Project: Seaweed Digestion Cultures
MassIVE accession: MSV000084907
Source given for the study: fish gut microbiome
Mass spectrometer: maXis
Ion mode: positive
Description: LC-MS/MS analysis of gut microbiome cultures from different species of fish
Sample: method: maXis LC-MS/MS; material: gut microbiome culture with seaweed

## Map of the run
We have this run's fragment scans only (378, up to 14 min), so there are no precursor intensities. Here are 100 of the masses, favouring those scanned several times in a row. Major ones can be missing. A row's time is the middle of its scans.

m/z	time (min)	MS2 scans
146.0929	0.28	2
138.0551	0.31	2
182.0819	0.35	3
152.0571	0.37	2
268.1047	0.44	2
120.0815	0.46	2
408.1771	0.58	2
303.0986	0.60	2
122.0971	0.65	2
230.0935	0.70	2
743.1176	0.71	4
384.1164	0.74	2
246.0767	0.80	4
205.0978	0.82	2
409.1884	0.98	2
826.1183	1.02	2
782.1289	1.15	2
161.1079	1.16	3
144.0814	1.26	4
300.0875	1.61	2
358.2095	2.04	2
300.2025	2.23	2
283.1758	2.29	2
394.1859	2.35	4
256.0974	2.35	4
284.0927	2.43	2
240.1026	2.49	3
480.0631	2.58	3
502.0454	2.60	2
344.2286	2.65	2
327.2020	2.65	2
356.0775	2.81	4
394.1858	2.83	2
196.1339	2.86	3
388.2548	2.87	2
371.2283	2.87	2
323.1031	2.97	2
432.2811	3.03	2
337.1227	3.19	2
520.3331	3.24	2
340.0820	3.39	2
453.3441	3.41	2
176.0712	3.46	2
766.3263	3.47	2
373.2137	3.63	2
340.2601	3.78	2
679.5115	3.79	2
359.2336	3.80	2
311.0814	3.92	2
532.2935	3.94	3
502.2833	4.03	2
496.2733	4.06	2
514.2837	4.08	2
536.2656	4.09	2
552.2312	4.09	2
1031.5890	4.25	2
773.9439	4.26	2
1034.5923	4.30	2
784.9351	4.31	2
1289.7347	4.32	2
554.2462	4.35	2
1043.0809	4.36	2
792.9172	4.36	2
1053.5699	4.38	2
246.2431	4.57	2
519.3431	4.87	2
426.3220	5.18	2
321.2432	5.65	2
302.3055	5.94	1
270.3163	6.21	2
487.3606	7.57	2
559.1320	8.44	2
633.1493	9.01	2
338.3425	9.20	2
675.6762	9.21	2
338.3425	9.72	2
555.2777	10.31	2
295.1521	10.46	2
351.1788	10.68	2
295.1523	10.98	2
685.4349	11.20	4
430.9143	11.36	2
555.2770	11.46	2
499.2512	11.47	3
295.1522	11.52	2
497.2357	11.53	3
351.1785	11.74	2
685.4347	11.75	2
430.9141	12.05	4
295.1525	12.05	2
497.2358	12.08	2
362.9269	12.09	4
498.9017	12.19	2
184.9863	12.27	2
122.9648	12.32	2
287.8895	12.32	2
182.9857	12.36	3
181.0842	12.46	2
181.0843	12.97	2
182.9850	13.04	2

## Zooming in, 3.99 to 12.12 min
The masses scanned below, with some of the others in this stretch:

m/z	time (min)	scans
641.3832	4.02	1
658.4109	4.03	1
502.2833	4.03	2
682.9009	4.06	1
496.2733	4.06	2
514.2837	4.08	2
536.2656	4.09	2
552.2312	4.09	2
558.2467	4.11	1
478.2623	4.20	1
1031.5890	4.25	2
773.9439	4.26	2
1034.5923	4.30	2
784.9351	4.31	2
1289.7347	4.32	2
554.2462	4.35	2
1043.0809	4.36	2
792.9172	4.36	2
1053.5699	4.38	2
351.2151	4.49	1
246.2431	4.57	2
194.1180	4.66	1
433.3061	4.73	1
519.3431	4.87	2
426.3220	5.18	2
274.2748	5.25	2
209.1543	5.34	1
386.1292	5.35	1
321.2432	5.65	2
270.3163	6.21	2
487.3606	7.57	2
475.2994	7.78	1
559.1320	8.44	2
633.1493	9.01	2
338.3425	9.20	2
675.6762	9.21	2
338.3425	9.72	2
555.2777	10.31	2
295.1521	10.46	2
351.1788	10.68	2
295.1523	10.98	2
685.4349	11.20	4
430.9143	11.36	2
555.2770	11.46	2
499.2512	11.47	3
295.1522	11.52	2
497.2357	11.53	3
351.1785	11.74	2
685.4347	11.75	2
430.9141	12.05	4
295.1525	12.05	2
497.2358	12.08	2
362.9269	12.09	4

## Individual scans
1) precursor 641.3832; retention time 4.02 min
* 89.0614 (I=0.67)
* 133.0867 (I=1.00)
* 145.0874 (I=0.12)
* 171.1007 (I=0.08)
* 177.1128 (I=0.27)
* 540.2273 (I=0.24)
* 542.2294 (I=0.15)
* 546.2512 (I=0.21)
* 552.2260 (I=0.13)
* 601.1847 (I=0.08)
Fragments with one fitting formula: 145.0874 C7H13O3+, 133.0867 C6H13O3+. No formula scored well. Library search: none.

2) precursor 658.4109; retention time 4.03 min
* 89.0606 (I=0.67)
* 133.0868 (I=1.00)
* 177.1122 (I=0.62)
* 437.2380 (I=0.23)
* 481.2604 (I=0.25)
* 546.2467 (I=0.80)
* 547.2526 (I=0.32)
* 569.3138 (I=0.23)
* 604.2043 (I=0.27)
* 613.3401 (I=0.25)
Fragments with one fitting formula: 133.0868 C6H13O3+, 89.0606 C4H9O2+. No formula scored well. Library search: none.

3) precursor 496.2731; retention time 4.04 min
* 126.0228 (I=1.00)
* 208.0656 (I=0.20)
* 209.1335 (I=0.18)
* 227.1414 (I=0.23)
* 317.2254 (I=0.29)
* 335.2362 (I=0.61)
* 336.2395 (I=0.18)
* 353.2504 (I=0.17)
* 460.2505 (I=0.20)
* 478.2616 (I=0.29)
Fragment formulas: 478.2616 C26H40NO5S+, 208.0656 C7H14NO4S+, 126.0228 C2H8NO3S+. [M+H-H2O]+ of C26H43NO7S; probably CC(CCC(=O)NCCS(=O)(=O)O)C1CCC2C3C(O)CC4CC(=O)CCC4(C)C3CC(O)C12C or a near isomer. Confidence 0.82. Likely class: Steroids and steroid derivatives.
Ranked candidates:
- 19% CC(CCC(=O)NCCS(=O)(=O)O)C1CCC2C3C(O)CC4CC(=O)CCC4(C)C3CC(O)C12C as [M+H-H2O]+
- 11% CC(CCC(=O)NCCS(=O)(=O)O)C1CCC2C3CCC4CC(=O)CCC4(C)C3=CC(O)C12C as [M+H]+ (in silico)
- 70% none of these

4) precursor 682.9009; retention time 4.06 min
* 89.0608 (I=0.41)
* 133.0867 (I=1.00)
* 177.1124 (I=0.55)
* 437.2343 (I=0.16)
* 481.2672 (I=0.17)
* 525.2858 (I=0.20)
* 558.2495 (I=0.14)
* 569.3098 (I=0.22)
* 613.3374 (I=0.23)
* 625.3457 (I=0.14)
Fragments with one fitting formula: 133.0867 C6H13O3+, 89.0608 C4H9O2+. No formula scored well. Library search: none.

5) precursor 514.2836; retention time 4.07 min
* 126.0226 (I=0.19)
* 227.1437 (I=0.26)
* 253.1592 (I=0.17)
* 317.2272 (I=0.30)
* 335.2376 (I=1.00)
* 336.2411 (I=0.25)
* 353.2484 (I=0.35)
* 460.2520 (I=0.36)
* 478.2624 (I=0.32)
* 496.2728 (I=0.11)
Comes out with scan 3, and the two masses fit one molecule, C26H43NO7S, as [M+H-H2O]+ there and [M+H]+ here. Going by this scan only: Losses from the precursor: H2O to 496.2728, 2 H2O to 478.2624, 3 H2O to 460.2520. [M+H]+ of C26H43NO7S, probably 7-oxo-taurodeoxycholate, CC(CCC(=O)NCCS(=O)(=O)O)C1CCC2C3C(=O)CC4CC(O)CCC4(C)C3CC(O)C12C. Confidence 0.70. Likely class: Steroids and steroid derivatives.
Ranked candidates for C26H43NO7S [M+H]+:
- 70% 7-oxo-taurodeoxycholate, CC(CCC(=O)NCCS(=O)(=O)O)C1CCC2C3C(=O)CC4CC(O)CCC4(C)C3CC(O)C12C
- 30% none of these

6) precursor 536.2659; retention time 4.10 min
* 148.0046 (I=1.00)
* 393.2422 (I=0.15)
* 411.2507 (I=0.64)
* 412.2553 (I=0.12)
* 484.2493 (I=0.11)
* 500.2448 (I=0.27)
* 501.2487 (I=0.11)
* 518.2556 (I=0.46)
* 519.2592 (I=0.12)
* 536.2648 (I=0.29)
Fragments: 518.2556 C26H41NNaO6S+, 411.2507 C24H36NaO4+, 148.0046 C2H7NNaO3S+. [M+Na]+ of C26H43NO7S; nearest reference C12CCC(C(C)CCC(=O)NCCS(=O)(=O)O)C1(C)C(O)CC1C2C(O)CC2CC(=O)CCC21C, or a close isomer. Ambiguous: CC(C=CC(=O)NCCS(=O)(=O)O)C1CCC2C3C(O)C(O)C4CC(O)CCC4(C)C3CCC12C fits too.

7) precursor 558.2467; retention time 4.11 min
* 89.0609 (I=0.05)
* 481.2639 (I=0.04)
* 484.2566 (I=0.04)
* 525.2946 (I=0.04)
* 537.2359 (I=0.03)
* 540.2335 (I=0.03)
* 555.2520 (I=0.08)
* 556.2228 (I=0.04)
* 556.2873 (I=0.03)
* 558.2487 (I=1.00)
Comes out with scan 6, and together they fit one molecule, C26H43NO7S, as [M+Na]+ there and [M+2Na-H]+ here. From this scan alone: Fragments with one fitting formula: 89.0609 C4H9O2+. No formula scored well. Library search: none.

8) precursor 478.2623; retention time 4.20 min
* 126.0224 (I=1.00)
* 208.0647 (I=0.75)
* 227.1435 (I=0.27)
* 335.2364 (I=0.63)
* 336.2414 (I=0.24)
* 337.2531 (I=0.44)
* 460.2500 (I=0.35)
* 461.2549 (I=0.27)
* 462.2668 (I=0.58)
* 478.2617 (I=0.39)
Fragment formulas: 337.2531 C24H33O+, 335.2364 C24H31O+, 227.1435 C16H19O+, 208.0647 C7H14NO4S+, 126.0224 C2H8NO3S+. Best ion formula, uncertain: C26H40NO5S+. Confidence 0.58.

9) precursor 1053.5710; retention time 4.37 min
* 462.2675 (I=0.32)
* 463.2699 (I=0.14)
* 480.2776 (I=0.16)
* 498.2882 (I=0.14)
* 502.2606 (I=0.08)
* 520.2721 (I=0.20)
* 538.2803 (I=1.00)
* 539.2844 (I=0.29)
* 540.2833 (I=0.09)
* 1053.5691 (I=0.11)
Ion formula C52H90N2NaO14S2+; adduct and structure open. Much of the strong signal is not assigned to this ion.

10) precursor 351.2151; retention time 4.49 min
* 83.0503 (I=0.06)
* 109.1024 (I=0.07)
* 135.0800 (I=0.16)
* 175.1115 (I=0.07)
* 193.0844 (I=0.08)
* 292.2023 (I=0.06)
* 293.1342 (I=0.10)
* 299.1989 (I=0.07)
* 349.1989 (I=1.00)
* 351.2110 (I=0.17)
Fragments with one fitting formula: 109.1024 C8H13+, 83.0503 C5H7O+. Tentative formulas, best first: C18H32NaO5+, score 0.08. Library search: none.

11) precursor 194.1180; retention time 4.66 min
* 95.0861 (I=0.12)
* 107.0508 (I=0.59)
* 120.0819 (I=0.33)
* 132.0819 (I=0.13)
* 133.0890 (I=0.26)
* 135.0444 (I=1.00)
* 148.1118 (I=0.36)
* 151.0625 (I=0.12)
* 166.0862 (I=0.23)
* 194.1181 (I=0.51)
Losses from the precursor: C2H4 to 166.0862, CH2O2 to 148.1118, C3H9N to 135.0444. Ion C11H16NO2+, likely [M+H]+ of C11H15NO2; structure open. Confidence 0.82.

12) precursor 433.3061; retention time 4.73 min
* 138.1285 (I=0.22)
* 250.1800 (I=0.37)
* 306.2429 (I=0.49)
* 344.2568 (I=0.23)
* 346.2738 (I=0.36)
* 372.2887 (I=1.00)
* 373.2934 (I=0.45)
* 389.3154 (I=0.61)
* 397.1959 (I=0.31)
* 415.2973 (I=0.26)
Losses from the precursor: H2O to 415.2973. Ion formula C25H41N2O4+; adduct and structure open.

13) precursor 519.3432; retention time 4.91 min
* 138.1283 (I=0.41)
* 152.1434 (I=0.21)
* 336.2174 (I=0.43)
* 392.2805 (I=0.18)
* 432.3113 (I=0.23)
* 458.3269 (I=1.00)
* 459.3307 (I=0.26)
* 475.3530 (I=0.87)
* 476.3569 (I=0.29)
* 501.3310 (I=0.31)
Losses from the precursor: CO2 to 475.3530. Fragments: 475.3530 C28H47N2O4+, 458.3269 C28H44NO4+. Ion C29H47N2O6+, likely [M+H]+ of C29H46N2O6; structure open. Confidence 0.79.

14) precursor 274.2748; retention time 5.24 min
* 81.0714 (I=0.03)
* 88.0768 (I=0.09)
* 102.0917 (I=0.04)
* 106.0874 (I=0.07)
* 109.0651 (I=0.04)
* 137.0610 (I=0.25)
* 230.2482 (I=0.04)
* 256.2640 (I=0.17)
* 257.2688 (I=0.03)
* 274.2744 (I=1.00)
Losses from the precursor: H2O to 256.2640. Fragment formulas: 256.2640 C16H34NO+, 230.2482 C14H32NO+. Ion formula C16H36NO2+; adduct and structure open. Confidence 1.00.

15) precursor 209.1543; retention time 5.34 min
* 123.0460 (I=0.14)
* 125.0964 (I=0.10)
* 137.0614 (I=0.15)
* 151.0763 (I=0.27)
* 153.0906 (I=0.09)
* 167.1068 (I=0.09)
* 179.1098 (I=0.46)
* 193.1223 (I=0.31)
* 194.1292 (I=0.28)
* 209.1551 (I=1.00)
Losses from the precursor: C3H6 to 167.1068. Best ion formula, uncertain: C13H21O2+. The call may need more than this one scan.

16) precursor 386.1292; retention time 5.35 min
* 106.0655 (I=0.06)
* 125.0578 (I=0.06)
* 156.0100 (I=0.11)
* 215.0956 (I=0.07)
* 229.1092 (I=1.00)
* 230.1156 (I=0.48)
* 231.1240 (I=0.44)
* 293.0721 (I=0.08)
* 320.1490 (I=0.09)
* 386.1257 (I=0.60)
Fragments with one fitting formula: 106.0655 C7H8N+. Tentative formulas, best first: C17H24NO7S+, score 0.12. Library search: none.

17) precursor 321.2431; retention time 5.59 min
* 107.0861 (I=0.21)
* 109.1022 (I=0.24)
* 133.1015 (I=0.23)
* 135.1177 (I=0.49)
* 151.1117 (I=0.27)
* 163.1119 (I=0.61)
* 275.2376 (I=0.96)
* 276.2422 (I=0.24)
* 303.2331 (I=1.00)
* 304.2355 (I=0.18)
Losses from the precursor: H2O to 303.2331, CH2O2 to 275.2376. Assigned product ions: 303.2331 C20H31O2+, 275.2376 C19H31O+, 163.1119 C11H15O+. Tentatively 12,15-Epoxy-13,14-dimethyloctadeca-12,14,16-trienoic acid, CC=Cc1oc(CCCCCCCCCCC(=O)O)c(C)c1C or a related isomer (C20H32O3, [M+H]+). Confidence 0.55.

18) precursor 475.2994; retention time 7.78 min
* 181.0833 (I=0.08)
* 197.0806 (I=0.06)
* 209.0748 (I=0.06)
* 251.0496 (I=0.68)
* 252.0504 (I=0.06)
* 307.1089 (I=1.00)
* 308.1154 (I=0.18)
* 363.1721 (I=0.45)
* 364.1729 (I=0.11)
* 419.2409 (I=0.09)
Assigned ions: 363.1721 C20H28O4P+, 307.1089 C16H20O4P+. Ion C28H44O4P+, likely [M+H]+ of C28H43O4P; structure open. Confidence 0.89. Likely class: Organic phosphoric acids and derivatives.

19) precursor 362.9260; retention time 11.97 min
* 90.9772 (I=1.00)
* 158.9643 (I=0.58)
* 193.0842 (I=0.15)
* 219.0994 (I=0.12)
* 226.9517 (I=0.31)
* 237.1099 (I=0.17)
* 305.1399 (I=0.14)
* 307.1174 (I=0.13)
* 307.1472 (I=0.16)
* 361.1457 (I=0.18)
Likely salt cluster ion. This scan alone may not settle the call. Confidence 0.72.

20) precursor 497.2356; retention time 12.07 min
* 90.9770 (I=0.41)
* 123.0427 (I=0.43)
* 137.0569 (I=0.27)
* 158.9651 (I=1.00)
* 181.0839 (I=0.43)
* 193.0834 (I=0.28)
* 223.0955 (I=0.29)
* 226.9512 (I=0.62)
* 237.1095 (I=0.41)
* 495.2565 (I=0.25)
No formula scored well. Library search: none.

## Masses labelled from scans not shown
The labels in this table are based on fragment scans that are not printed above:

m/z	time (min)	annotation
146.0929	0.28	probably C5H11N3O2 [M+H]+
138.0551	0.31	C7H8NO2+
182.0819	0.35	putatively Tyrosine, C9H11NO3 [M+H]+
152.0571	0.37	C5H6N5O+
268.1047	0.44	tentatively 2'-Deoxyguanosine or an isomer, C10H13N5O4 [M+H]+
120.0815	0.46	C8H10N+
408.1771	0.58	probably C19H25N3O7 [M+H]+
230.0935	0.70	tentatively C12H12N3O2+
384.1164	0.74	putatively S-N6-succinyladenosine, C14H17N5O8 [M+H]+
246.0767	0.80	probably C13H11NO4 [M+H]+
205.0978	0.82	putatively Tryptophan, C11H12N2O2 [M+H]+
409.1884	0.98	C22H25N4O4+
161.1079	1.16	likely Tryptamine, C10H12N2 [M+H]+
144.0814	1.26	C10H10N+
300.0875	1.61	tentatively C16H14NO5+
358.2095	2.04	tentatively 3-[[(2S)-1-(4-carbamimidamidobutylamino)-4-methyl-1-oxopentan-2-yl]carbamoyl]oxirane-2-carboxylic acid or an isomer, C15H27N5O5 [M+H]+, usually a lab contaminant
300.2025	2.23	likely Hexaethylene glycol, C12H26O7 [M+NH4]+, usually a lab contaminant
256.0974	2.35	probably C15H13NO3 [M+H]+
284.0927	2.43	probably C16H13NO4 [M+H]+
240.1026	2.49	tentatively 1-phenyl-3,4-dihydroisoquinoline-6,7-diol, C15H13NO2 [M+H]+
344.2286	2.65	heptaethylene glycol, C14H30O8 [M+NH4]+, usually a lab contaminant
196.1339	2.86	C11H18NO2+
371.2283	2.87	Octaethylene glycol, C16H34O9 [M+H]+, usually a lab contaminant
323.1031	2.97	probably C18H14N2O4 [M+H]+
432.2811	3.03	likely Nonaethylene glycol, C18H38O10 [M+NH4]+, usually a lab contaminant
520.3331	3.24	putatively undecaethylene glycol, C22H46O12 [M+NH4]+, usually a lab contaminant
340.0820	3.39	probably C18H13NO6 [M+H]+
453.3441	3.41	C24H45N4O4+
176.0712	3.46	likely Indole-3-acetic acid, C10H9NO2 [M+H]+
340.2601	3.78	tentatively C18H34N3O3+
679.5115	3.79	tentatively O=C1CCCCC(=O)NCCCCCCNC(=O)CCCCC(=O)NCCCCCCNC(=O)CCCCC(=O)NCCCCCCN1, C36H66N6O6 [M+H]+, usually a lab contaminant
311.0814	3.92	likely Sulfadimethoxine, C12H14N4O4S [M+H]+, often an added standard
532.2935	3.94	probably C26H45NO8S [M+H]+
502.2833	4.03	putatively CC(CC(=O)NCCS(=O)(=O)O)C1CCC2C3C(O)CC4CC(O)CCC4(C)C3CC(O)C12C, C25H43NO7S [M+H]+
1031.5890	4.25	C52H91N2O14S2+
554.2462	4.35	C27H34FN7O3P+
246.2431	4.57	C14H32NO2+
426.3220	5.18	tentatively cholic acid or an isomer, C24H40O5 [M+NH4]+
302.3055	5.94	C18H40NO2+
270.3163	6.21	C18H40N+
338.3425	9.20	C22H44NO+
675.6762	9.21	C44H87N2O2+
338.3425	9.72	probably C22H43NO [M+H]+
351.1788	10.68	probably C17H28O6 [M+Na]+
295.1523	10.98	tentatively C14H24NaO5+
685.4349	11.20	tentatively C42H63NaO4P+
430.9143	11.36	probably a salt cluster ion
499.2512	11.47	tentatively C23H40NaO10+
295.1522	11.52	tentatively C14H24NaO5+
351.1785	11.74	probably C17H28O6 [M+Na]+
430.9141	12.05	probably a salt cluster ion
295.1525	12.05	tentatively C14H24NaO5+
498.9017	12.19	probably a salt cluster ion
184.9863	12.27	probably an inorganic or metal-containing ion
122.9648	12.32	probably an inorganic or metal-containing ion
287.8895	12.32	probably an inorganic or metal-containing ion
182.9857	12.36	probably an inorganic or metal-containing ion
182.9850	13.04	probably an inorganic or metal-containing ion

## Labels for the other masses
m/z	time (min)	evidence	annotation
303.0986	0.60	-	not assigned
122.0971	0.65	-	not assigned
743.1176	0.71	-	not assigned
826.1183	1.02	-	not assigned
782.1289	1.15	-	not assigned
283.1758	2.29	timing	probably [M+H]+ of the molecule that gives 300.2025 (likely Hexaethylene glycol), usually a lab contaminant
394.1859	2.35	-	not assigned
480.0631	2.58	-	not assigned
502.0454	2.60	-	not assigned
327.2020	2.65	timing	probably [M+H]+ of the molecule that gives 344.2286 (heptaethylene glycol), usually a lab contaminant
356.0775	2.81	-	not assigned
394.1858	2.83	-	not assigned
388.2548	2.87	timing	probably [M+NH4]+ of the molecule that gives 371.2283 (Octaethylene glycol), usually a lab contaminant
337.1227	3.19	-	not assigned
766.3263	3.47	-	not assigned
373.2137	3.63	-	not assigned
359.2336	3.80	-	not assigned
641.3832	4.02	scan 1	not assigned
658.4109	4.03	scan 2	not assigned
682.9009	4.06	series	probably an ethoxylated polymer, in a series 44.026 Da apart in neutral mass
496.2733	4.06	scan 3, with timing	likely CC(CCC(=O)NCCS(=O)(=O)O)C1CCC2C3C(O)CC4CC(=O)CCC4(C)C3CC(O)C12C or an isomer, C26H43NO7S [M+H-H2O]+, though it may just be [M+H-H2O]+ of the molecule that gives 514.2837 (likely 7-oxo-taurodeoxycholate)
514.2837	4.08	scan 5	likely 7-oxo-taurodeoxycholate, C26H43NO7S [M+H]+
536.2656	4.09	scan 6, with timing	tentatively CC(CCC(=O)NCCS(=O)(=O)O)C1CCC2C3C(O)CC4CC(=O)CCC4(C)C3CC(O)C12C or an isomer, C26H43NO7S [M+Na]+, though it may just be [M+Na]+ of the molecule that gives 514.2837 (likely 7-oxo-taurodeoxycholate)
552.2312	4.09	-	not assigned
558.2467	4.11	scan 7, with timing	probably [M+2Na-H]+ of the molecule that gives 514.2837 (likely 7-oxo-taurodeoxycholate)
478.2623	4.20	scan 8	tentatively C26H40NO5S+
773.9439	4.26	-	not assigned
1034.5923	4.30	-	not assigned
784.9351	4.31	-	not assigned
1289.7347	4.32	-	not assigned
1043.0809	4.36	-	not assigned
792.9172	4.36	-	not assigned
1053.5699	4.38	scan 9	probably C52H90N2NaO14S2+ (the spectrum may be mixed)
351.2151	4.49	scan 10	not assigned
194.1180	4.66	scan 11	probably C11H15NO2 [M+H]+
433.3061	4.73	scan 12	probably C25H41N2O4+
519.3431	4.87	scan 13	probably C29H46N2O6 [M+H]+
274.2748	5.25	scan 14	C16H36NO2+
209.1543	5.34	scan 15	tentatively C13H21O2+
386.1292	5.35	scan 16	not assigned
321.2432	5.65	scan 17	tentatively 12,15-Epoxy-13,14-dimethyloctadeca-12,14,16-trienoic acid or an isomer, C20H32O3 [M+H]+
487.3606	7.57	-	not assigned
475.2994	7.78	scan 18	probably C28H43O4P [M+H]+
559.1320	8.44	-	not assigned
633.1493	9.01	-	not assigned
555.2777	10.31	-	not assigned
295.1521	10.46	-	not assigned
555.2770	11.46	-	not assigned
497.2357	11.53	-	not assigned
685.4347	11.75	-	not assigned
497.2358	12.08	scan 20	not assigned
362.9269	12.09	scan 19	probably a salt cluster ion
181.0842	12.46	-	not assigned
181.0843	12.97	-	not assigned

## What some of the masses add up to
- At 2.23 min, 2 masses probably come from one molecule, likely Hexaethylene glycol (C12H26O7), usually a lab contaminant: 300.2025 [M+NH4]+ and 283.1758 [M+H]+.
- At 2.65 min, 2 masses probably come from one molecule, heptaethylene glycol (C14H30O8), usually a lab contaminant: 344.2286 [M+NH4]+ and 327.2020 [M+H]+.
- At 2.87 min, 2 masses probably come from one molecule, Octaethylene glycol (C16H34O9), usually a lab contaminant: 371.2283 [M+H]+ and 388.2548 [M+NH4]+.
- At 4.08 min, 2 masses probably come from one molecule, likely 7-oxo-taurodeoxycholate (C26H43NO7S): 514.2837 [M+H]+ and 558.2467 [M+2Na-H]+.